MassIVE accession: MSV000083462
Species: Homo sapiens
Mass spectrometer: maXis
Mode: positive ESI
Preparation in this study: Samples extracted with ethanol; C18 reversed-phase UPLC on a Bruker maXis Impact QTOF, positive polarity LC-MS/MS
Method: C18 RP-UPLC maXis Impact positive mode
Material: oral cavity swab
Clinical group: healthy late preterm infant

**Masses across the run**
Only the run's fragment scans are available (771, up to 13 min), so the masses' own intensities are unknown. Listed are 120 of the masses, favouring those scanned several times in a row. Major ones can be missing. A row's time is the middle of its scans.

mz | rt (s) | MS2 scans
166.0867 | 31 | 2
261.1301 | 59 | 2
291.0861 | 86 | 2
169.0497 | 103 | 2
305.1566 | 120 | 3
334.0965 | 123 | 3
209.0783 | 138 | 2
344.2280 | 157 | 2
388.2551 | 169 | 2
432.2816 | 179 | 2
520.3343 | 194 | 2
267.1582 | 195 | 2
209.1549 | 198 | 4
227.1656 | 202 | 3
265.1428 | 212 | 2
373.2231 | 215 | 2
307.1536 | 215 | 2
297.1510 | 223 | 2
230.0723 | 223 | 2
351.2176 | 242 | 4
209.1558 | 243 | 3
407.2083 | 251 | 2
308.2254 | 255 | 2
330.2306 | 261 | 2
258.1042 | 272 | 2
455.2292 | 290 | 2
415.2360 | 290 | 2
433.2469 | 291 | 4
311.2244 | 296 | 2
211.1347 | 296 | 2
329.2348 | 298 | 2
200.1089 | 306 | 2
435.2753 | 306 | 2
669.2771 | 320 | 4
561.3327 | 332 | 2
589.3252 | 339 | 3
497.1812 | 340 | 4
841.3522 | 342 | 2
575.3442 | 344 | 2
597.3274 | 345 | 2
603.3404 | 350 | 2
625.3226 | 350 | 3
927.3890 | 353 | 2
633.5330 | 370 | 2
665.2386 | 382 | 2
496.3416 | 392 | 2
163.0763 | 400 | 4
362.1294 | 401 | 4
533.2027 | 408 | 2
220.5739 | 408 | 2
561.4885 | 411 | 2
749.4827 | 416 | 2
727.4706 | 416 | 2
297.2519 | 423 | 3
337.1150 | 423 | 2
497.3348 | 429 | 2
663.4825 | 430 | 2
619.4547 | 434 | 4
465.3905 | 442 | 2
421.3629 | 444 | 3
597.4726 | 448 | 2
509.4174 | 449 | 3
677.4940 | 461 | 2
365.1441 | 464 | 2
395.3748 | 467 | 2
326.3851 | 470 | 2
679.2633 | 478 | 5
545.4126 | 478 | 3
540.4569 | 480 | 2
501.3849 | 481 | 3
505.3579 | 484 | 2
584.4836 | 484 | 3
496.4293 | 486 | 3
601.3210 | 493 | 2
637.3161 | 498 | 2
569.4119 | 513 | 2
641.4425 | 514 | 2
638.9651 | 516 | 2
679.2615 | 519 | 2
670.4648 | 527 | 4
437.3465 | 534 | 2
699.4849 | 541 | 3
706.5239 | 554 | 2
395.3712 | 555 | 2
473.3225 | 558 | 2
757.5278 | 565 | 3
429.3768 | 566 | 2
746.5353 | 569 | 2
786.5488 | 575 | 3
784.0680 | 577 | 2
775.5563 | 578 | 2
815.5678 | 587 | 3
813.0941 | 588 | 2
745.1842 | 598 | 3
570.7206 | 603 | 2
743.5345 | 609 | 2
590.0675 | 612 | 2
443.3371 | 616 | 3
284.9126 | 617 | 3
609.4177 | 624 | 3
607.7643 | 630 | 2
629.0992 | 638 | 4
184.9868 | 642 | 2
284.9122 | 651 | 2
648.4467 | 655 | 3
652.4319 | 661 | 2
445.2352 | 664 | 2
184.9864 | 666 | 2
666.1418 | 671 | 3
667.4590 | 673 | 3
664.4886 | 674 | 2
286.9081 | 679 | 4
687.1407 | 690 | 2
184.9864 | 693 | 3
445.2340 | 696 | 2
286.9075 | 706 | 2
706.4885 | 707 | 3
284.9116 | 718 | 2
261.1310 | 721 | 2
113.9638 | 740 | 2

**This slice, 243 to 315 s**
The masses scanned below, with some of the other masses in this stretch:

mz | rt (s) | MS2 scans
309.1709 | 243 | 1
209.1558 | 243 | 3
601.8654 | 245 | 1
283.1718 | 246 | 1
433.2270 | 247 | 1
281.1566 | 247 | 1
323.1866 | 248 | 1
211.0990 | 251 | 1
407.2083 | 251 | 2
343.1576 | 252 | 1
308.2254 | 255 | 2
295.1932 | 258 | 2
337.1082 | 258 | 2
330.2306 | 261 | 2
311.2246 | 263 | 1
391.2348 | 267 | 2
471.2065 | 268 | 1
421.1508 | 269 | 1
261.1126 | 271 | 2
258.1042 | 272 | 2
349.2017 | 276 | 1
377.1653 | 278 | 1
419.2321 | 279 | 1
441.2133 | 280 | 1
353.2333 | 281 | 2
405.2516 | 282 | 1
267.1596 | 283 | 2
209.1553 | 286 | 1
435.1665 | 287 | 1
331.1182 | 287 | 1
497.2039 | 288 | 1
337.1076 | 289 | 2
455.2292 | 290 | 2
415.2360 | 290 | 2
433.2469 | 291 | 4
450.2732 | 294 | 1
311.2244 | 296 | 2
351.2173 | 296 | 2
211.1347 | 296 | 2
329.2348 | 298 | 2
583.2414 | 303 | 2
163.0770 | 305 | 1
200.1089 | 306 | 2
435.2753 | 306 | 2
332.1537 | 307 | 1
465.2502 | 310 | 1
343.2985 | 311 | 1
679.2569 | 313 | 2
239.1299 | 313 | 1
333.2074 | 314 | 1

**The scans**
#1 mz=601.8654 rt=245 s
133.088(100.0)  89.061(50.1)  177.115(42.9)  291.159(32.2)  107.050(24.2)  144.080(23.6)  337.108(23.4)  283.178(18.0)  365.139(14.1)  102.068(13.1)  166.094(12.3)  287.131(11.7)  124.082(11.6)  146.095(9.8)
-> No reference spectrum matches. No formula scored well. Small ions: 89.061 C4H9O2+. Possible markers: 89.061 (polyethylene glycol unit).

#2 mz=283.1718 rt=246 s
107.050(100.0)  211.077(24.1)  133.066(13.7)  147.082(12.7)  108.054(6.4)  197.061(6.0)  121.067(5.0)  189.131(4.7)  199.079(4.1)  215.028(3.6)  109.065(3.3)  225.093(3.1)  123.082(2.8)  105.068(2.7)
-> Best ion formula, uncertain: C19H23O2+. A better scan would help confirm this. (p = 0.71).
Peak assignments:
211.077 C14H11O2+ (C5H12 lost)
197.061 C13H9O2+ (C6H14 lost)
147.082 C10H11O+ (C9H12O lost)
133.066 C9H9O+ (C10H14O lost)
107.050 C7H7O+ (C12H16O lost)

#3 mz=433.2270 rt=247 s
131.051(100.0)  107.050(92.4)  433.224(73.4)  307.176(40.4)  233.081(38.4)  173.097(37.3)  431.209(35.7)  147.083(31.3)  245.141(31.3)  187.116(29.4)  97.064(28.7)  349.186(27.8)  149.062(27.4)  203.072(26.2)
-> Best ion formula, uncertain: C24H33O7+. A better scan would help confirm this. (p = 0.71).
Peak assignments:
433.224 C24H33O7+ precursor
307.176 C14H27O7+ (C10H6 lost)
245.141 C12H21O5+ (C12H12O2 lost)
233.081 C13H13O4+
203.072 C12H11O3+
173.097 C12H13O+
149.062 C9H9O2+
147.083 C10H11O+
131.051 C9H7O+
107.050 C7H7O+
97.064 C6H9O+

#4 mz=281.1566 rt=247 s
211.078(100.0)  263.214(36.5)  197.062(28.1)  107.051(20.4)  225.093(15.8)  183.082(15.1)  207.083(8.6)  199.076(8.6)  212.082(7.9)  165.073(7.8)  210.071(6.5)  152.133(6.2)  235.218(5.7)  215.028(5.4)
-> C19H21O2+; most likely C19H20O2 as [M+H]+. No structure assigned. (p = 0.74).
Peak assignments:
225.093 C15H13O2+ (C4H8 lost)
211.078 C14H11O2+ (C5H10 lost)
207.083 C15H11O+ (C4H10O lost)
199.076 C13H11O2+ (C6H10 lost)
197.062 C13H9O2+ (C6H12 lost)
183.082 C13H11O+ (C6H10O lost)
107.051 C7H7O+ (C12H14O lost)

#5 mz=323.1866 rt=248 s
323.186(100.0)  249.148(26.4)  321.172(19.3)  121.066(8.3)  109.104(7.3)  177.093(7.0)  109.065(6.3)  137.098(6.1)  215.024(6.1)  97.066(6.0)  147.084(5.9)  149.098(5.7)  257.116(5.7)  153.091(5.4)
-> Best ion formula, uncertain: C18H27O5+. A better scan would help confirm this. (p = 0.74).
Peak assignments:
323.186 C18H27O5+ precursor
257.116 C16H17O3+
249.148 C15H21O3+ (C3H6O2 lost)
177.093 C11H13O2+ (C7H14O3 lost)
153.091 C9H13O2+ (C9H14O3 lost)
149.098 C10H13O+ (C8H14O4 lost)
137.098 C9H13O+ (C9H14O4 lost)
121.066 C8H9O+
109.065 C7H9O+
97.066 C6H9O+

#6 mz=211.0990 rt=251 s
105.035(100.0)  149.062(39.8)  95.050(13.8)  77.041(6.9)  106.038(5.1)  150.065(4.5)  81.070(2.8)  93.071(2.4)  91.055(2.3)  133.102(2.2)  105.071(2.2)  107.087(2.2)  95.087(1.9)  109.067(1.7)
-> Likely 2-(2-Hydroxyethoxy)ethyl benzoate, O=C(OCCOCCO)c1ccccc1 (C11H14O4, [M+H]+). (p = 0.74). Class: Benzene and substituted derivatives.
Peak assignments:
149.062 C9H9O2+ (C2H6O2 lost)
105.035 C7H5O+ benzoyl
95.050 C6H7O+ (C5H8O3 lost)
77.041 C6H5+ phenyl
Structure candidates for C11H14O4 [M+H]+, most likely first:
2-(2-Hydroxyethoxy)ethyl benzoate, O=C(OCCOCCO)c1ccccc1 74%
other 26%

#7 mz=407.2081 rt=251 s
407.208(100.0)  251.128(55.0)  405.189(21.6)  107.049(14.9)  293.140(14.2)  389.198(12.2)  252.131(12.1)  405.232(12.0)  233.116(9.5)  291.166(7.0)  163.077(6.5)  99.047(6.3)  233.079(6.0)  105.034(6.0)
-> Best ion formula, uncertain: C22H31O7+. A better scan would help confirm this. (p = 0.83).
Peak assignments:
407.208 C22H31O7+ precursor
389.198 C22H29O6+ (H2O lost)
293.140 C16H21O5+ (C6H10O2 lost)
251.128 C14H19O4+ (C8H12O3 lost)
233.116 C14H17O3+ (C8H14O4 lost)
163.077 C10H11O2+
107.049 C7H7O+
105.034 C7H5O+

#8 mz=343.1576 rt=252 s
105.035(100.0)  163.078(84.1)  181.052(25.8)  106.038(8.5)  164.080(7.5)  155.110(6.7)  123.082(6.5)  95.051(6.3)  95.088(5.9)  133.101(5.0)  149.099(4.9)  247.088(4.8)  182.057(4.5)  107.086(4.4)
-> [M+H]+ of C20H22O5; a weak lead is Di(propylene glycol) dibenzoate, CC(COCC(C)OC(=O)c1ccccc1)OC(=O)c1ccccc1 or something close to it. A better scan would help confirm this. (p = 0.54).
Peak assignments:
181.052 C9H9O4+ (C11H14O lost)
163.078 C10H11O2+ (C10H12O3 lost)
133.101 C10H13+
123.082 C8H11O+
107.086 C8H11+
105.035 C7H5O+
95.051 C6H7O+
Structure candidates for C20H22O5 [M+H]+, most likely first:
Di(propylene glycol) dibenzoate, CC(COCC(C)OC(=O)c1ccccc1)OC(=O)c1ccccc1 39%
2-(2-benzoyloxypropoxy)propyl benzoate, CC(COC(=O)c1ccccc1)OCC(C)OC(=O)c1ccccc1 22%
3-(3-benzoyloxypropoxy)propyl benzoate, O=C(OCCCOCCCOC(=O)c1ccccc1)c1ccccc1 12%
3-(2-benzoyloxypropoxy)propyl benzoate, CC(COCCCOC(=O)c1ccccc1)OC(=O)c1ccccc1 3%
other 24%

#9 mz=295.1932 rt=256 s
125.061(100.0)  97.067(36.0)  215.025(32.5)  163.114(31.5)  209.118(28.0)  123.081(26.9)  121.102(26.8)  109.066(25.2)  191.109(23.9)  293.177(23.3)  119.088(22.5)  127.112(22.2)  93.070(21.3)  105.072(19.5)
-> Best ion formula, uncertain: C17H27O4+. (p = 0.63).
Peak assignments:
209.118 C12H17O3+ (C5H10O lost)
191.109 C12H15O2+ (C5H12O2 lost)
163.114 C11H15O+ (C6H12O3 lost)
127.112 C8H15O+ (C9H12O3 lost)
125.061 C7H9O2+ (C10H18O2 lost)
123.081 C8H11O+ (C9H16O3 lost)
121.102 C9H13+ (C8H14O4 lost)
119.088 C9H11+ (C8H16O4 lost)
109.066 C7H9O+ (C10H18O3 lost)
105.072 C8H9+ (C9H18O4 lost)
93.070 C7H9+

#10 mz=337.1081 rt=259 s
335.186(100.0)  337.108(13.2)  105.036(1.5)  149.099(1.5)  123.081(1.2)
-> Best ion formula, uncertain: C18H18NaO5+. A better scan would help confirm this. Some main peaks are unassigned, so the spectrum may be mixed.

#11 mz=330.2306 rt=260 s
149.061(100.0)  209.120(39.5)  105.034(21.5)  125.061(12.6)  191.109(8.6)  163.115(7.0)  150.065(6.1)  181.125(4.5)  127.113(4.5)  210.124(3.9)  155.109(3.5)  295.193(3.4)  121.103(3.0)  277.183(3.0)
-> C17H32NO5+; most likely C17H28O5 as [M+NH4]+. No structure assigned. A better scan would help confirm this. (p = 0.75).
Peak assignments:
181.125 C11H17O2+ (C6H15NO3 lost)
149.061 C9H9O2+
127.113 C8H15O+
125.061 C7H9O2+
105.034 C7H5O+

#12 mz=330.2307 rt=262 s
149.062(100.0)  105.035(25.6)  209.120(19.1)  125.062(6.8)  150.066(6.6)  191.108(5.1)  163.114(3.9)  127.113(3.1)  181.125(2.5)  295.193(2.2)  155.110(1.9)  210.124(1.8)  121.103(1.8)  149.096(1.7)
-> C17H32NO5+; most likely C17H28O5 as [M+NH4]+. No structure assigned. A better scan would help confirm this. (p = 0.75).
Peak assignments:
149.062 C9H9O2+
125.062 C7H9O2+
105.035 C7H5O+

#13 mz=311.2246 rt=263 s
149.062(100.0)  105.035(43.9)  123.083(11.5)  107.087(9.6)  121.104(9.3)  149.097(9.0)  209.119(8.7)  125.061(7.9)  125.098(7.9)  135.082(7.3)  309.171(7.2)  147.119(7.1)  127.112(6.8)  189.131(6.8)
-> Best ion formula, uncertain: C18H31O4+. (p = 0.72).
Peak assignments:
209.119 C12H17O3+ (C6H14O lost)
149.097 C10H13O+ (C8H18O3 lost)
149.062 C9H9O2+
147.119 C11H15+ (C7H16O4 lost)
135.082 C9H11O+ (C9H20O3 lost)
127.112 C8H15O+ (C10H16O3 lost)
125.098 C8H13O+ (C10H18O3 lost)
125.061 C7H9O2+ (C11H22O2 lost)
107.087 C8H11+
105.035 C7H5O+

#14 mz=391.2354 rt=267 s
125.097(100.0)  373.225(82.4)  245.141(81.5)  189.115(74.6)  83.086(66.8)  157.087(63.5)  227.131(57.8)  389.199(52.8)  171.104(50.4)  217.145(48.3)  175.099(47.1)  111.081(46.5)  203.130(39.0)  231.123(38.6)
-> Best ion formula, uncertain: C19H35O8+.
Peak assignments:
373.225 C19H33O7+ (H2O lost)
245.141 C12H21O5+ (C7H14O3 lost)
231.123 C11H19O5+ (C8H16O3 lost)
227.131 C12H19O4+ (C7H16O4 lost)
217.145 C11H21O4+ (C8H14O4 lost)
203.130 C10H19O4+ (C9H16O4 lost)
189.115 C9H17O4+
175.099 C8H15O4+
171.104 C9H15O3+
157.087 C8H13O3+
125.097 C8H13O+
111.081 C7H11O+
83.086 C6H11+

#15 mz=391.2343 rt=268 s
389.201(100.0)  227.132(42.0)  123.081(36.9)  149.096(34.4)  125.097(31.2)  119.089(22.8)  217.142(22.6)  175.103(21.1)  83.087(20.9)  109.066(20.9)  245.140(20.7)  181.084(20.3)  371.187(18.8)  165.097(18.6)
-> Best ion formula, uncertain: C19H35O8+. A better scan would help confirm this.

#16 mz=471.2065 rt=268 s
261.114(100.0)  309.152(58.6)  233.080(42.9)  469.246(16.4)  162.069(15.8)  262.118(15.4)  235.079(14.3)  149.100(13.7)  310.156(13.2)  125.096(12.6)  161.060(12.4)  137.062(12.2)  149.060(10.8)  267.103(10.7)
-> Best ion formula, uncertain: C26H31O8+. A better scan would help confirm this. (p = 0.68).
Peak assignments:
309.152 C20H21O3+ (C6H10O5 lost)
267.103 C17H15O3+
261.114 C15H17O4+
233.080 C13H13O4+
161.060 C10H9O2+
149.060 C9H9O2+
137.062 C8H9O2+
125.096 C8H13O+

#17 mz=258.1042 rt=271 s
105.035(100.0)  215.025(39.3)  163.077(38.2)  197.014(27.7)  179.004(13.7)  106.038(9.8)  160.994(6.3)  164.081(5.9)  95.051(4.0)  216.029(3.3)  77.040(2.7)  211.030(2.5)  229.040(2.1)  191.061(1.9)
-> Probably not a sample metabolite as such: calcium adduct ion, CaC10H20NO4+. (p = 0.52)

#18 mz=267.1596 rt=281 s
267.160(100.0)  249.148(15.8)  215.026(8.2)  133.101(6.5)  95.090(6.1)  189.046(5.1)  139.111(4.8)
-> Best ion formula, uncertain: C15H23O4+. (p = 0.77).
Peak assignments:
267.160 C15H23O4+ precursor
249.148 C15H21O3+ (H2O lost)
139.111 C9H15O+ (C6H8O3 lost)
133.101 C10H13+ (C5H10O4 lost)
Structure candidates for C15H22O4 [M+H]+, most likely first:
Sambucinol, CC1=CC23OC4C(O)CC(C)(C4(CO)O2)C3(C)CC1 20%
Tsugicoline A, CC1(C)CC2C(O)C(CO)=C3C(=O)C(O)C3(C)C2C1 4%
other 76%

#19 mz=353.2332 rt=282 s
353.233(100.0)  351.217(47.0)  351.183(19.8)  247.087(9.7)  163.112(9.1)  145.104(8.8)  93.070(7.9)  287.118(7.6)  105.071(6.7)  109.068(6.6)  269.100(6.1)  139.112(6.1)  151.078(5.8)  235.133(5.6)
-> Best ion formula, uncertain: C20H33O5+.

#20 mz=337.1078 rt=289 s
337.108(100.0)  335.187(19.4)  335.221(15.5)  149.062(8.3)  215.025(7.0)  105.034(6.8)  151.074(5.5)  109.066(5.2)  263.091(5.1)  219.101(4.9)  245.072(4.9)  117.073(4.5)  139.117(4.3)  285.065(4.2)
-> Best ion formula, uncertain: C18H18NaO5+. A better scan would help confirm this.

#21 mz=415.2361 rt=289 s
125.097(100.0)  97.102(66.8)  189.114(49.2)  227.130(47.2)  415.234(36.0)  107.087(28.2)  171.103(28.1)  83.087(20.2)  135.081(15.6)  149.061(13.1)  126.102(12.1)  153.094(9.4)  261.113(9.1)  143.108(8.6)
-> Best ion formula, uncertain: C21H35O8+. (p = 0.67).
Peak assignments:
415.234 C21H35O8+ precursor
227.130 C12H19O4+ (C9H16O4 lost)
189.114 C9H17O4+
171.103 C9H15O3+
149.061 C9H9O2+
143.108 C8H15O2+
135.081 C9H11O+
125.097 C8H13O+
107.087 C8H11+
97.102 C7H13+
83.087 C6H11+

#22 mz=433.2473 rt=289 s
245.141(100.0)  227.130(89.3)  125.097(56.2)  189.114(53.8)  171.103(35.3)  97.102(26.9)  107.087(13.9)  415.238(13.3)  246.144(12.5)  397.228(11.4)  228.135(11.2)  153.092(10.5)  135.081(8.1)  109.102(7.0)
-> Probably not a sample metabolite as such: magnesium adduct ion, MgC18H39N3O5S+. (p = 0.54)

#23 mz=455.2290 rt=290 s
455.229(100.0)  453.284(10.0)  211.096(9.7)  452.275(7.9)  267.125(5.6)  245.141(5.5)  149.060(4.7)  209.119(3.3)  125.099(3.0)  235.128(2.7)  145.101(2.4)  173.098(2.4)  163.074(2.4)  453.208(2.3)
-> Best ion formula, uncertain: C21H36NaO9+. Another ion of the same compound would help confirm this. (p = 0.68).
Peak assignments:
455.229 C21H36NaO9+ precursor
267.125 C14H19O5+
245.141 C12H21O5+
209.119 C12H17O3+
173.098 C12H13O+
163.074 C8H12NaO2+
149.060 C9H9O2+

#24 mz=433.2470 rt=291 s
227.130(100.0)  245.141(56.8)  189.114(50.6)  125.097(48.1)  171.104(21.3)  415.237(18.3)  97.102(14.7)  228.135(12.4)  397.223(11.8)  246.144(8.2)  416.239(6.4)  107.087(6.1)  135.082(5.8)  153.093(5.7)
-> Probably not a sample metabolite as such: magnesium adduct ion, MgC18H39N3O5S+. (p = 0.54)

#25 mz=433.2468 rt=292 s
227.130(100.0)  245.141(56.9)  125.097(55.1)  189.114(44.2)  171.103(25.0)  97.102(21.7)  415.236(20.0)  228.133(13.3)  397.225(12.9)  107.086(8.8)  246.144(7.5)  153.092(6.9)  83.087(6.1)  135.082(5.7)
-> Probably not a sample metabolite as such: magnesium adduct ion, MgC18H39N3O5S+. (p = 0.54)

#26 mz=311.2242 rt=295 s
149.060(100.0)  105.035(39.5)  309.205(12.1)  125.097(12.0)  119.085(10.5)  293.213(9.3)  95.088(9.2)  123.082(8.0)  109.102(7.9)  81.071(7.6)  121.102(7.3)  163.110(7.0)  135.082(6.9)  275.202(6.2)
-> Best ion formula, uncertain: C18H31O4+. (p = 0.72).
Peak assignments:
293.213 C18H29O3+ (H2O lost)
275.202 C18H27O2+ (2 H2O lost)
149.060 C9H9O2+
135.082 C9H11O+ (C9H20O3 lost)
125.097 C8H13O+ (C10H18O3 lost)
123.082 C8H11O+ (C10H20O3 lost)
121.102 C9H13+ (C9H18O4 lost)
119.085 C9H11+ (C9H20O4 lost)
109.102 C8H13+
105.035 C7H5O+
95.088 C7H11+
81.071 C6H9+

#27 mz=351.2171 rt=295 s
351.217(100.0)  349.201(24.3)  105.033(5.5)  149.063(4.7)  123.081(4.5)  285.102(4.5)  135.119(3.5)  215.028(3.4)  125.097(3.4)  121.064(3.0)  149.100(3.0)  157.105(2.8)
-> Ion formula C20H31O5+; adduct and structure open. A better scan would help confirm this.

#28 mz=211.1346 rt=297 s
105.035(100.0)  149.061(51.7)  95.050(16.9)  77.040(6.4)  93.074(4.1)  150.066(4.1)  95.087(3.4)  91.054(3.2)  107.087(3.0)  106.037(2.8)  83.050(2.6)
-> Best ion formula, uncertain: C12H19O3+. A better scan would help confirm this. (p = 0.81).
Peak assignments:
149.061 C9H9O2+
105.035 C7H5O+
95.050 C6H7O+ (C6H12O2 lost)
77.040 C6H5+ (C6H14O3 lost)

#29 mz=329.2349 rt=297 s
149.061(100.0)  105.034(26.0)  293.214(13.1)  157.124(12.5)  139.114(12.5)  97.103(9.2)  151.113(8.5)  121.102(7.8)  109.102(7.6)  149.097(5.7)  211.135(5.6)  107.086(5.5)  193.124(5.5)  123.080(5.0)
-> Tentatively the lipid FA 18:2;O3 (C18H32O5, [M+H]+). (p = 0.57).
Peak assignments:
293.214 C18H29O3+ (2 H2O lost)
211.135 C12H19O3+ (C6H14O2 lost)
157.124 C9H17O2+ (C9H16O3 lost)
151.113 C10H15O+ (C8H18O4 lost)
149.097 C10H13O+
149.061 C9H9O2+
139.114 C9H15O+ (C9H18O4 lost)
123.080 C8H11O+
121.102 C9H13+
109.102 C8H13+
107.086 C8H11+
105.034 C7H5O+
97.103 C7H13+

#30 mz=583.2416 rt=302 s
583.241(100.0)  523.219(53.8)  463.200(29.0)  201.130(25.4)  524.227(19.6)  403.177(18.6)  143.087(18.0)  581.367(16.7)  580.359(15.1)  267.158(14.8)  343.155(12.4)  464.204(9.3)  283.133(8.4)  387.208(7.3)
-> Best ion formula, uncertain: C26H40NaO13+. (p = 0.58).
Peak assignments:
583.241 C26H40NaO13+ precursor
403.177 C20H28NaO7+ (C6H12O6 lost)
343.155 C18H24NaO5+
201.130 C14H17O+
143.087 C11H11+

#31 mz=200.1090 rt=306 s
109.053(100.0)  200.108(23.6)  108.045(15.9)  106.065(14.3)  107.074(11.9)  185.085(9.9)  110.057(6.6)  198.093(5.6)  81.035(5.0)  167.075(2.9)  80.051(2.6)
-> [M+H]+ of C13H13NO; a weak lead is 3-(4-methylanilino)phenol, Cc1ccc(Nc2cccc(O)c2)cc1 or something close to it. (p = 0.51).
Peak assignments:
200.108 C13H14NO+ precursor
108.045 C6H6NO+ (C7H8 lost)
106.065 C7H8N+ (C6H6O lost)
81.035 C5H5O+ (C8H9N lost)

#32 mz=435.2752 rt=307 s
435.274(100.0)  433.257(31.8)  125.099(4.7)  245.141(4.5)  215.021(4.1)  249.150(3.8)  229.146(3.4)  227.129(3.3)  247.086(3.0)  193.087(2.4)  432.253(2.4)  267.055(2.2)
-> Best ion formula, uncertain: C23H40NaO6+. Another ion of the same compound would help confirm this.

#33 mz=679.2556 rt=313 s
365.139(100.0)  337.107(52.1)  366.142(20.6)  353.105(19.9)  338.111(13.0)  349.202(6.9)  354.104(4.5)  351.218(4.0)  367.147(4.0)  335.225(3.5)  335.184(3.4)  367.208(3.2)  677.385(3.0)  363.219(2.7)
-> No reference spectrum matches. Tentative formulas, best first: C33H43O15+ 0.19; C40H39O10+ 0.11.

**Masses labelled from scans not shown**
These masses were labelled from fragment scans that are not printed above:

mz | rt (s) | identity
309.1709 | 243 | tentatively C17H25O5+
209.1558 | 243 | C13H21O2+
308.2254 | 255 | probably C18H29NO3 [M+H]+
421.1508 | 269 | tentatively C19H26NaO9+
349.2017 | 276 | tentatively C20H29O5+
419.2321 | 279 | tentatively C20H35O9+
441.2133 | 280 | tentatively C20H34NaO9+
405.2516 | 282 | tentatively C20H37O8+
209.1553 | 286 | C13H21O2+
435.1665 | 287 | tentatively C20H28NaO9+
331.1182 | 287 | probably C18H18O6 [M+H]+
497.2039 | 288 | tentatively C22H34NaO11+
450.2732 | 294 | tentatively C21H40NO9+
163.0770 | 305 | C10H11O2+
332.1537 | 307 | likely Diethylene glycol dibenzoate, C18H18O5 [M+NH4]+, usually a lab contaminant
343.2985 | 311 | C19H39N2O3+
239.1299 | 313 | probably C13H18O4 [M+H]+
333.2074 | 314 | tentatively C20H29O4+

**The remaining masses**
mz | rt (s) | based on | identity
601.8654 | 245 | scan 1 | no label
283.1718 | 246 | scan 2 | tentatively C19H23O2+
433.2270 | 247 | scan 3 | tentatively C24H33O7+
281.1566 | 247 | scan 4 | probably C19H20O2 [M+H]+
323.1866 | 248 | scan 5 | tentatively C18H27O5+
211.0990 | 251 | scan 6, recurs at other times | likely 2-(2-Hydroxyethoxy)ethyl benzoate, C11H14O4 [M+H]+, usually a lab contaminant (perhaps background, or a peak's tail)
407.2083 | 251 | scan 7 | tentatively C22H31O7+
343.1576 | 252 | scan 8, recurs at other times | tentatively Di(propylene glycol) dibenzoate or an isomer, C20H22O5 [M+H]+, usually a lab contaminant (perhaps background, or a peak's tail)
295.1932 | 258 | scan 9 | tentatively C17H27O4+
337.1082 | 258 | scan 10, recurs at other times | tentatively C18H18NaO5+ (the spectrum may be mixed) (perhaps background, or a peak's tail)
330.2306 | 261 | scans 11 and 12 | probably C17H28O5 [M+NH4]+
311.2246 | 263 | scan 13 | tentatively C18H31O4+
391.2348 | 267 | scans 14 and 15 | tentatively C19H35O8+
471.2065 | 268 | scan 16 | tentatively C26H31O8+
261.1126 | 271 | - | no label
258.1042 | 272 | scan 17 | probably a calcium adduct ion
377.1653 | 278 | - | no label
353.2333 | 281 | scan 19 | tentatively C20H33O5+
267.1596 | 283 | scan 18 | tentatively C15H23O4+
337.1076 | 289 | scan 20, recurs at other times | tentatively C18H18NaO5+ (perhaps background, or a peak's tail)
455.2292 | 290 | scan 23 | tentatively C21H36NaO9+
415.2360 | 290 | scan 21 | tentatively C21H35O8+
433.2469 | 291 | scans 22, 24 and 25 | probably a magnesium adduct ion
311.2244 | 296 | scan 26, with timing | probably [M+H-H2O]+ of the molecule that gives 329.2348 (tentatively FA 18:2;O3)
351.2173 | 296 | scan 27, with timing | probably C20H31O5+, though it may just be [M+Na]+ of the molecule that gives 329.2348 (tentatively FA 18:2;O3)
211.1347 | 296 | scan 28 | tentatively C12H19O3+
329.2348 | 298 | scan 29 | tentatively FA 18:2;O3, C18H32O5 [M+H]+
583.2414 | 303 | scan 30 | tentatively C26H40NaO13+
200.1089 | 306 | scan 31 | tentatively 3-(4-methylanilino)phenol or an isomer, C13H13NO [M+H]+
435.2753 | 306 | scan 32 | tentatively C23H40NaO6+
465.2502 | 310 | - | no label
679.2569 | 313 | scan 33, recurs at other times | no label (perhaps background, or a peak's tail)

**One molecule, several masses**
- At 298 s, 2 masses probably come from one molecule, tentatively FA 18:2;O3 (C18H32O5): 329.2348 [M+H]+ and 311.2244 [M+H-H2O]+.